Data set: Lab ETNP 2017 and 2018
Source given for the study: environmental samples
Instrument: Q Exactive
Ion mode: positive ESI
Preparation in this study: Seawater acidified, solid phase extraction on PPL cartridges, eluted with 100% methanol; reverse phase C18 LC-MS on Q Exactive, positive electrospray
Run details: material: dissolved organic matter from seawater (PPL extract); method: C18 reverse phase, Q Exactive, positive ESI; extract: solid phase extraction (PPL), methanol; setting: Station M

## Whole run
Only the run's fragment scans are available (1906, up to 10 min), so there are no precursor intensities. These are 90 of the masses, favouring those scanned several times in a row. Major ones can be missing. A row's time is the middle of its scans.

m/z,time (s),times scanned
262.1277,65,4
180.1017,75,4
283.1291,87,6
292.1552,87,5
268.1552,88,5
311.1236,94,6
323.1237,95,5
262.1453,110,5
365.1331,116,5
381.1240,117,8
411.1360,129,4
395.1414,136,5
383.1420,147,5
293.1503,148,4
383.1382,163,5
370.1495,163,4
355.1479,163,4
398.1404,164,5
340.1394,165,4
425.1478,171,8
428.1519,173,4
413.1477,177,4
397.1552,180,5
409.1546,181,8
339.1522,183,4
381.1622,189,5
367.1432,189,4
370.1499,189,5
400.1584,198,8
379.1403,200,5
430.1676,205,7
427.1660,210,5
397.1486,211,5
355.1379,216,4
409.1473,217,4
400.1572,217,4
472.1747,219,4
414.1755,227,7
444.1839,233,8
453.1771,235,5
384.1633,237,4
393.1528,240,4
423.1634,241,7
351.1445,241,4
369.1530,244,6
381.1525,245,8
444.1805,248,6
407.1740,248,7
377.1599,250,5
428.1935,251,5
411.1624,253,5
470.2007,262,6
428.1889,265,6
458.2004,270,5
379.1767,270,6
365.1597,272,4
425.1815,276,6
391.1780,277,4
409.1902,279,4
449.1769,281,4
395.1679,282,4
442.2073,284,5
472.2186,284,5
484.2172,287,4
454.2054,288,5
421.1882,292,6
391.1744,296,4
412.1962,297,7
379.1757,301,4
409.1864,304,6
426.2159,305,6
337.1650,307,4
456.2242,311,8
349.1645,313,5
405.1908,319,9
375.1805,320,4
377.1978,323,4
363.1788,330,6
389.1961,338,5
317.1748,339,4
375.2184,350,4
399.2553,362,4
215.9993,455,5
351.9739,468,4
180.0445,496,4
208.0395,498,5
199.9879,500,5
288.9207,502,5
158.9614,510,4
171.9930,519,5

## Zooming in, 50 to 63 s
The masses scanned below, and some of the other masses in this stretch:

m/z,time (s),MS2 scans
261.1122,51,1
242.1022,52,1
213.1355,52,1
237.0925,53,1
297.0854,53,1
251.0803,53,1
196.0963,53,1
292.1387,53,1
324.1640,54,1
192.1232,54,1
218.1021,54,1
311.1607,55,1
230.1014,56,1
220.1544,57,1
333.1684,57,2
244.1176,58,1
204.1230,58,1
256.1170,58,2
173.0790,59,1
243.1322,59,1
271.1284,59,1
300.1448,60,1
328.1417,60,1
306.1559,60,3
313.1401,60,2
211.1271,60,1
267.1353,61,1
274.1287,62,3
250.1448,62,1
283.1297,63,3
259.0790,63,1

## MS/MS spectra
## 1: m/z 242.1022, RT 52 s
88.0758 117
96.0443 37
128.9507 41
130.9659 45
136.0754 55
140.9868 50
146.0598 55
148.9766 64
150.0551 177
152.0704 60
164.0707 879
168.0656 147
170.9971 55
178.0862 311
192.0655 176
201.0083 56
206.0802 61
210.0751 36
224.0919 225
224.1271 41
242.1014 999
Ion formula C11H16NO5+; adduct and structure open. Confidence 0.97.
Fragment ions: 88.0758 C4H10NO+; 96.0443 C5H6NO+; 136.0754 C8H10NO+; 146.0598 C9H8NO+; 150.0551 C8H8NO2+ loss of C3H8O3; 152.0704 C8H10NO2+ loss of C3H6O3; 164.0707 C9H10NO2+ loss of C2H6O3; 168.0656 C8H10NO3+ loss of C3H6O2; 178.0862 C10H12NO2+ loss of CH2O2 + H2O; 192.0655 C10H10NO3+; 224.0919 C11H14NO4+ loss of H2O; 242.1014 precursor

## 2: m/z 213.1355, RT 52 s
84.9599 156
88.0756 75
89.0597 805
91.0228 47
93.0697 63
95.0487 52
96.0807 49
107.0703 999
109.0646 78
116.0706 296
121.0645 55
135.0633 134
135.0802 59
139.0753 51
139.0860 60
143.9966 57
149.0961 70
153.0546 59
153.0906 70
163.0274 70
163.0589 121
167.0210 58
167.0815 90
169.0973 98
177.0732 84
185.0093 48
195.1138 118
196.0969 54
Possibly a dimer of the ion at 107.0703. Fragments with one fitting formula: 169.0973 C8H13N2O2+, 116.0706 C5H10NO2+, 93.0697 C7H9+, 88.0756 C4H10NO+.

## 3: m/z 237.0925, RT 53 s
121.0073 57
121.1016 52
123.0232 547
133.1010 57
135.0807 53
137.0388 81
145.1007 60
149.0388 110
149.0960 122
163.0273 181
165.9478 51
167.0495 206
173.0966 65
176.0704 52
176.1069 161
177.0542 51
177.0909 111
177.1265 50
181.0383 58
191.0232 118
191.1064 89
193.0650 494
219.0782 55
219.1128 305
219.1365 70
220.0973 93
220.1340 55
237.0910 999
Fragments with one fitting formula: 145.1007 C11H13+, 133.1010 C10H13+.

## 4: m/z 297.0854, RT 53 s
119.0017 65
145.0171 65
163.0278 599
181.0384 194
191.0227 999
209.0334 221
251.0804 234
Losses from the precursor: CH2O2 to 251.0804. Tentative formulas, best first: C12H19NaO5P+, score 0.21.

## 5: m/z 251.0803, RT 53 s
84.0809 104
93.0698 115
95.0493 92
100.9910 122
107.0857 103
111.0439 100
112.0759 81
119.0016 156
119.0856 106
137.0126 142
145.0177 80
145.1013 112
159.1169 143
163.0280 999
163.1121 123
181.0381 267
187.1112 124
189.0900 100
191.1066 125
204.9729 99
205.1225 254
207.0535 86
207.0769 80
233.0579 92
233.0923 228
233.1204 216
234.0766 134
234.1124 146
Fragments with one fitting formula: 119.0856 C9H11+, 112.0759 C6H10NO+, 95.0493 C6H7O+, 93.0698 C7H9+, 84.0809 C5H10N+.

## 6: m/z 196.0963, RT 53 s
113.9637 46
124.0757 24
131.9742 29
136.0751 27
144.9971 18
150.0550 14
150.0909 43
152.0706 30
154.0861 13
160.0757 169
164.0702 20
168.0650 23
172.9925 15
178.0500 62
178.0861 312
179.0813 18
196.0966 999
Ion formula C10H14NO3+; adduct and structure open. Confidence 1.00.
Chance of each structure for C10H13NO3 [M+H]+: 2-(4-hydroxyanilino)butanoic acid, CCC(Nc1ccc(O)cc1)C(=O)O, p=0.05; 3-(4-hydroxyanilino)butanoic acid, CC(CC(=O)O)Nc1ccc(O)cc1, p=0.05; 2-(4-hydroxyanilino)-2-methylpropanoic acid, CC(C)(Nc1ccc(O)cc1)C(=O)O, p=0.03; not listed, p=0.87
Fragment ions: 124.0757 C7H10NO+ loss of C3H4O2; 136.0751 C8H10NO+ loss of C2H4O2; 150.0550 C8H8NO2+ loss of C2H6O; 150.0909 C9H12NO+ loss of CH2O2; 152.0706 C8H10NO2+ loss of C2H4O; 154.0861 C8H12NO2+ loss of C2H2O; 160.0757 C10H10NO+ loss of 2 H2O; 164.0702 C9H10NO2+ loss of CH4O; 168.0650 C8H10NO3+ loss of C2H4; 178.0861 C10H12NO2+ loss of H2O; 196.0966 precursor

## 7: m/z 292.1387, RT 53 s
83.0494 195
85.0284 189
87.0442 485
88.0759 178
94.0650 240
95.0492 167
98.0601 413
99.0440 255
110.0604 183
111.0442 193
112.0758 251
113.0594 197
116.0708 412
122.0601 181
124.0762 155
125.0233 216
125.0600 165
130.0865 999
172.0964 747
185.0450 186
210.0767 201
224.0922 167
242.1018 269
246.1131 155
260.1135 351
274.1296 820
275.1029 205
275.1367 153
Best ion formula, uncertain: C12H22NO7+. Confidence 0.80.
Fragment ions: 83.0494 C5H7O+; 85.0284 C4H5O2+; 87.0442 C4H7O2+; 88.0759 C4H10NO+; 94.0650 C6H8N+; 95.0492 C6H7O+; 98.0601 C5H8NO+; 99.0440 C5H7O2+; 110.0604 C6H8NO+; 111.0442 C6H7O2+; 112.0758 C6H10NO+; 113.0594 C6H9O2+; 116.0708 C5H10NO2+; 122.0601 C7H8NO+; 124.0762 C7H10NO+; 125.0233 C6H5O3+; 125.0600 C7H9O2+; 130.0865 C6H12NO2+; 172.0964 C8H14NO3+; 210.0767 C10H12NO4+; 224.0922 C11H14NO4+; 242.1018 C11H16NO5+; 260.1135 C11H18NO6+ loss of CH4O; 274.1296 C12H20NO6+ loss of H2O

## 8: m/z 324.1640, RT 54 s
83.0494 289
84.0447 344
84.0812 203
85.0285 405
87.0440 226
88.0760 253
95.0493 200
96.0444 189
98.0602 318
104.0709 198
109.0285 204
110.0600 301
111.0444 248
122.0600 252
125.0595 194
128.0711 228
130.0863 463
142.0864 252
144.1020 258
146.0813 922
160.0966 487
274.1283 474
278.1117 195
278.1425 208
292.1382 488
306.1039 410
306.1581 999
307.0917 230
C13H26NO8+; most likely C13H25NO8 as [M+H]+. No structure assigned. A better scan would help confirm this. Confidence 0.70.
Fragment ions: 83.0494 C5H7O+; 84.0447 C4H6NO+; 84.0812 C5H10N+; 85.0285 C4H5O2+; 87.0440 C4H7O2+; 88.0760 C4H10NO+; 95.0493 C6H7O+; 96.0444 C5H6NO+; 98.0602 C5H8NO+; 104.0709 C4H10NO2+; 109.0285 C6H5O2+; 110.0600 C6H8NO+; 111.0444 C6H7O2+; 122.0600 C7H8NO+; 125.0595 C7H9O2+; 128.0711 C6H10NO2+; 130.0863 C6H12NO2+; 142.0864 C7H12NO2+; 144.1020 C7H14NO2+; 146.0813 C6H12NO3+; 160.0966 C7H14NO3+; 274.1283 C12H20NO6+; 292.1382 C12H22NO7+ loss of CH4O

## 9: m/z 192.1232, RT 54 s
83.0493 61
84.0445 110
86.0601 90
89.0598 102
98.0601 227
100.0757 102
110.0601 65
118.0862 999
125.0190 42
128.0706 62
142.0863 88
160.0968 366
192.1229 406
Ion formula C8H18NO4+; adduct and structure open. Confidence 1.00.
Fragment ions: 83.0493 C5H7O+; 84.0445 C4H6NO+; 86.0601 C4H8NO+; 89.0598 C4H9O2+; 98.0601 C5H8NO+; 100.0757 C5H10NO+ loss of C3H8O3; 110.0601 C6H8NO+; 118.0862 C5H12NO2+ loss of C3H6O2; 128.0706 C6H10NO2+; 142.0863 C7H12NO2+; 160.0968 C7H14NO3+ loss of CH4O; 192.1229 precursor

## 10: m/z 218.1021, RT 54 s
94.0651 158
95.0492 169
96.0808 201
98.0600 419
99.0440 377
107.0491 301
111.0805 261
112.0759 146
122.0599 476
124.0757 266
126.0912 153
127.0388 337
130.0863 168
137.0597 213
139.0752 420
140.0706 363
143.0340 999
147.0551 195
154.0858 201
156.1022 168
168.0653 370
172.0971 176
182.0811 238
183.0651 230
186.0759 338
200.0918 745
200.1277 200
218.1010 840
Best ion formula, uncertain: C9H16NO5+. Confidence 0.84.
Fragment ions: 94.0651 C6H8N+; 95.0492 C6H7O+; 96.0808 C6H10N+; 98.0600 C5H8NO+; 99.0440 C5H7O2+; 107.0491 C7H7O+; 111.0805 C7H11O+; 112.0759 C6H10NO+; 122.0599 C7H8NO+; 124.0757 C7H10NO+ loss of C2H6O4; 126.0912 C7H12NO+ loss of C2H4O4; 127.0388 C6H7O3+ loss of C3H9NO2; 130.0863 C6H12NO2+ loss of C3H4O3; 137.0597 C8H9O2+; 139.0752 C8H11O2+ loss of CH5NO3; 140.0706 C7H10NO2+ loss of C2H6O3; 143.0340 C6H7O4+ loss of C3H9NO; 154.0858 C8H12NO2+ loss of CH2O2 + H2O; 156.1022 C8H14NO2+ loss of CH2O3; 168.0653 C8H10NO3+; 172.0971 C8H14NO3+ loss of CH2O2; 182.0811 C9H12NO3+ loss of 2 H2O; 183.0651 C9H11O4+ loss of H2O + NH3; 186.0759 C8H12NO4+ loss of CH4O; 200.0918 C9H14NO4+ loss of H2O; 218.1010 precursor

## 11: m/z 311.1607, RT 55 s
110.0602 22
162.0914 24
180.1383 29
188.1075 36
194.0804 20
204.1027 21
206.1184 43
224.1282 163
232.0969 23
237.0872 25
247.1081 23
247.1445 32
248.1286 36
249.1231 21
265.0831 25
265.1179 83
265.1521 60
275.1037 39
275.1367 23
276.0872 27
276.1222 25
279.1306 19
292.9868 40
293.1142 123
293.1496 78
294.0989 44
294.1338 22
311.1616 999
Best ion formula, uncertain: C15H23N2O5+. This spectrum alone may not be enough to confirm it. Confidence 0.56.
Fragment ions: 110.0602 C6H8NO+; 162.0914 C10H12NO+; 180.1383 C11H18NO+; 188.1075 C12H14NO+; 194.0804 C10H12NO3+; 204.1027 C12H14NO2+; 206.1184 C12H16NO2+; 224.1282 C12H18NO3+ loss of C3H5NO2; 232.0969 C13H14NO3+; 237.0872 C11H13N2O4+ loss of C4H10O; 247.1081 C13H15N2O3+; 247.1445 C14H19N2O2+ loss of CH2O2 + H2O; 248.1286 C14H18NO3+ loss of CH5NO2; 249.1231 C13H17N2O3+ loss of C2H6O2; 265.1179 C13H17N2O4+ loss of C2H6O; 276.1222 C15H18NO4+ loss of H2O + NH3; 293.1496 C15H21N2O4+ loss of H2O; 294.1338 C15H20NO5+ loss of NH3; 311.1616 precursor

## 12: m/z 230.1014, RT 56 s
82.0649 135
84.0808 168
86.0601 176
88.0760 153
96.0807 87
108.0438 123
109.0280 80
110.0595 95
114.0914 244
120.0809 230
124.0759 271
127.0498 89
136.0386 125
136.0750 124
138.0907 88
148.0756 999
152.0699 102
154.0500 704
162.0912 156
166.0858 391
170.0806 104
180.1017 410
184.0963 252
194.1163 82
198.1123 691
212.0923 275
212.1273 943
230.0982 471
Best ion formula, uncertain: C10H16NO5+. Confidence 0.57.
Fragment ions: 82.0649 C5H8N+; 84.0808 C5H10N+; 86.0601 C4H8NO+; 88.0760 C4H10NO+; 96.0807 C6H10N+; 108.0438 C6H6NO+; 109.0280 C6H5O2+; 110.0595 C6H8NO+; 114.0914 C6H12NO+; 120.0809 C8H10N+; 124.0759 C7H10NO+; 136.0386 C7H6NO2+; 136.0750 C8H10NO+ loss of C2H6O4; 138.0907 C8H12NO+ loss of C2H4O4; 148.0756 C9H10NO+; 152.0699 C8H10NO2+ loss of C2H6O3; 154.0500 C7H8NO3+ loss of C3H8O2; 166.0858 C9H12NO2+ loss of CH2O2 + H2O; 170.0806 C8H12NO3+ loss of C2H4O2; 184.0963 C9H14NO3+ loss of CH2O2; 212.0923 C10H14NO4+ loss of H2O

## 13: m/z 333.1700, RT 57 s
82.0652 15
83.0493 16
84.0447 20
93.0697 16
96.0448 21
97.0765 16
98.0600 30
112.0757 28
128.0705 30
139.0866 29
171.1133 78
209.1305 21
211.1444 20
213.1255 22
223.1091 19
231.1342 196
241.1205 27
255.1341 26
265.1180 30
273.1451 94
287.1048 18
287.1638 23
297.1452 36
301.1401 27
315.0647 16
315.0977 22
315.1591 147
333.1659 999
Losses from the precursor: H2O to 315.1591, CH2O2 to 287.1638. Fragments with one fitting formula: 139.0866 C7H11N2O+, 112.0757 C6H10NO+, 98.0600 C5H8NO+, 97.0765 C5H9N2+, 96.0448 C5H6NO+, 93.0697 C7H9+, 84.0447 C4H6NO+, 83.0493 C5H7O+, 82.0652 C5H8N+.

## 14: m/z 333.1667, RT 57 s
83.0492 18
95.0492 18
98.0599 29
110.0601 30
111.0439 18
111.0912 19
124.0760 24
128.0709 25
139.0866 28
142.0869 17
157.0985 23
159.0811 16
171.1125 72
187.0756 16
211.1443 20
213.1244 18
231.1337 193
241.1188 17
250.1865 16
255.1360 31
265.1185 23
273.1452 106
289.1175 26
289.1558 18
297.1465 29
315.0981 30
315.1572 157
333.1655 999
C14H25N2O7+; most likely C14H24N2O7 as [M+H]+. No structure assigned. Confidence 0.76.
Fragment ions: 83.0492 C5H7O+; 95.0492 C6H7O+; 98.0599 C5H8NO+; 110.0601 C6H8NO+; 111.0439 C6H7O2+; 111.0912 C6H11N2+; 124.0760 C7H10NO+; 128.0709 C6H10NO2+; 139.0866 C7H11N2O+; 142.0869 C7H12NO2+; 159.0811 C11H11O+; 171.1125 C8H15N2O2+; 187.0756 C12H11O2+; 211.1443 C11H19N2O2+; 213.1244 C10H17N2O3+; 231.1337 C10H19N2O4+; 241.1188 C11H17N2O4+ loss of C3H8O3; 265.1185 C13H17N2O4+; 273.1452 C12H21N2O5+ loss of C2H4O2; 333.1655 precursor

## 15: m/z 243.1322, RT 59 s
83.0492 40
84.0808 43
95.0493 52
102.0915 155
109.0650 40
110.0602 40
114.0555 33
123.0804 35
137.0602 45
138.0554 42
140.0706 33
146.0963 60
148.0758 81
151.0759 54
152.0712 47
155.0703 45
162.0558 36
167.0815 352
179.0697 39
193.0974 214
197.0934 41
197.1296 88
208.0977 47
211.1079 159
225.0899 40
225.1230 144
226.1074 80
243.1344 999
Fragments with one fitting formula: 155.0703 C8H11O3+, 140.0706 C7H10NO2+, 123.0804 C8H11O+, 110.0602 C6H8NO+, 109.0650 C7H9O+, 102.0915 C5H12NO+, 95.0493 C6H7O+, 84.0808 C5H10N+, 83.0492 C5H7O+.

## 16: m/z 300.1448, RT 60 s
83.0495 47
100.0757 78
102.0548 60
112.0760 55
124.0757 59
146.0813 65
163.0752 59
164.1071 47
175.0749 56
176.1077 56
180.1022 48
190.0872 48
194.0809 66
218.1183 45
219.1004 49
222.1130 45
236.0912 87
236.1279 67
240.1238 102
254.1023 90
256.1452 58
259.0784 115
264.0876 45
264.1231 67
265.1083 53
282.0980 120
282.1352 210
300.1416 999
Losses from the precursor: H2O to 282.1352, 2 H2O to 264.1231, C2H6O to 254.1023, C2H4O2 to 240.1238. Fragments with one fitting formula: 164.1071 C10H14NO+, 146.0813 C6H12NO3+, 124.0757 C7H10NO+, 112.0760 C6H10NO+, 102.0548 C4H8NO2+, 100.0757 C5H10NO+, 83.0495 C5H7O+.

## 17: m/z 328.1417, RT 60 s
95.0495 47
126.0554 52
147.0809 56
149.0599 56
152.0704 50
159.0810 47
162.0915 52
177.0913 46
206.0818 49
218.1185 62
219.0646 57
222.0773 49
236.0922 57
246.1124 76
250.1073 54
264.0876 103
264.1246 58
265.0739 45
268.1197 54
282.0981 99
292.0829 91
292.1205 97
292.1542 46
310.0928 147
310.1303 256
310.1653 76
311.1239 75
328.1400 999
Losses from the precursor: H2O to 310.1303, 2 H2O to 292.1205, C2H4O2 to 268.1197, CH2O2 + H2O to 264.1246. Fragments with one fitting formula: 126.0554 C6H8NO2+, 95.0495 C6H7O+.

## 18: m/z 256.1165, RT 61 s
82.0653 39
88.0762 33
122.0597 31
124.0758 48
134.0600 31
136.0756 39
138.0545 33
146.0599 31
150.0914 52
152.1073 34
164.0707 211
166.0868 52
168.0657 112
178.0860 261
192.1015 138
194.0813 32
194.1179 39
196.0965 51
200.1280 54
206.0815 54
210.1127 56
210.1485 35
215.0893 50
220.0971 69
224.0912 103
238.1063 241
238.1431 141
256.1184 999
C12H18NO5+; most likely C12H17NO5 as [M+H]+. No structure assigned. Confidence 0.82.
Fragment ions: 82.0653 C5H8N+; 88.0762 C4H10NO+; 122.0597 C7H8NO+; 124.0758 C7H10NO+; 134.0600 C8H8NO+; 136.0756 C8H10NO+; 138.0545 C7H8NO2+; 146.0599 C9H8NO+; 150.0914 C9H12NO+; 152.1073 C9H14NO+; 164.0707 C9H10NO2+ loss of C3H8O3; 166.0868 C9H12NO2+ loss of C3H6O3; 168.0657 C8H10NO3+ loss of C4H8O2; 178.0860 C10H12NO2+ loss of C2H6O3; 192.1015 C11H14NO2+ loss of CH2O2 + H2O; 194.0813 C10H12NO3+ loss of C2H6O2; 194.1179 C11H16NO2+ loss of CH2O3; 196.0965 C10H14NO3+ loss of C2H4O2; 200.1280 C10H18NO3+ loss of C2O2; 206.0815 C11H12NO3+; 210.1127 C11H16NO3+ loss of CH2O2; 220.0971 C12H14NO3+ loss of 2 H2O; 224.0912 C11H14NO4+ loss of CH4O; 256.1184 precursor

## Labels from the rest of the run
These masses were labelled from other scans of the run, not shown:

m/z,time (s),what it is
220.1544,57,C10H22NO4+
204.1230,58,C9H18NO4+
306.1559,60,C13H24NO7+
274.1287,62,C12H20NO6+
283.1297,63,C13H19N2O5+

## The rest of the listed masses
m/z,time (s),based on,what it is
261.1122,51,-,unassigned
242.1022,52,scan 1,C11H16NO5+
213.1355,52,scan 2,unassigned
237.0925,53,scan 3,unassigned
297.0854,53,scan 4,unassigned
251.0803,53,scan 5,unassigned
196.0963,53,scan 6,C10H14NO3+
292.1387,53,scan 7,tentatively C12H22NO7+
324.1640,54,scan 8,probably C13H25NO8 [M+H]+
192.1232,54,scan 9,C8H18NO4+
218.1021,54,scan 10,tentatively C9H16NO5+
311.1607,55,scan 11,tentatively C15H23N2O5+
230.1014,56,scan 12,tentatively C10H16NO5+
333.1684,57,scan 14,probably C14H24N2O7 [M+H]+
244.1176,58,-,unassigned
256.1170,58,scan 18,probably C12H17NO5 [M+H]+
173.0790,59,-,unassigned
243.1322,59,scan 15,unassigned
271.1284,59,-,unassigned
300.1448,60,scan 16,unassigned
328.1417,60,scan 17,unassigned
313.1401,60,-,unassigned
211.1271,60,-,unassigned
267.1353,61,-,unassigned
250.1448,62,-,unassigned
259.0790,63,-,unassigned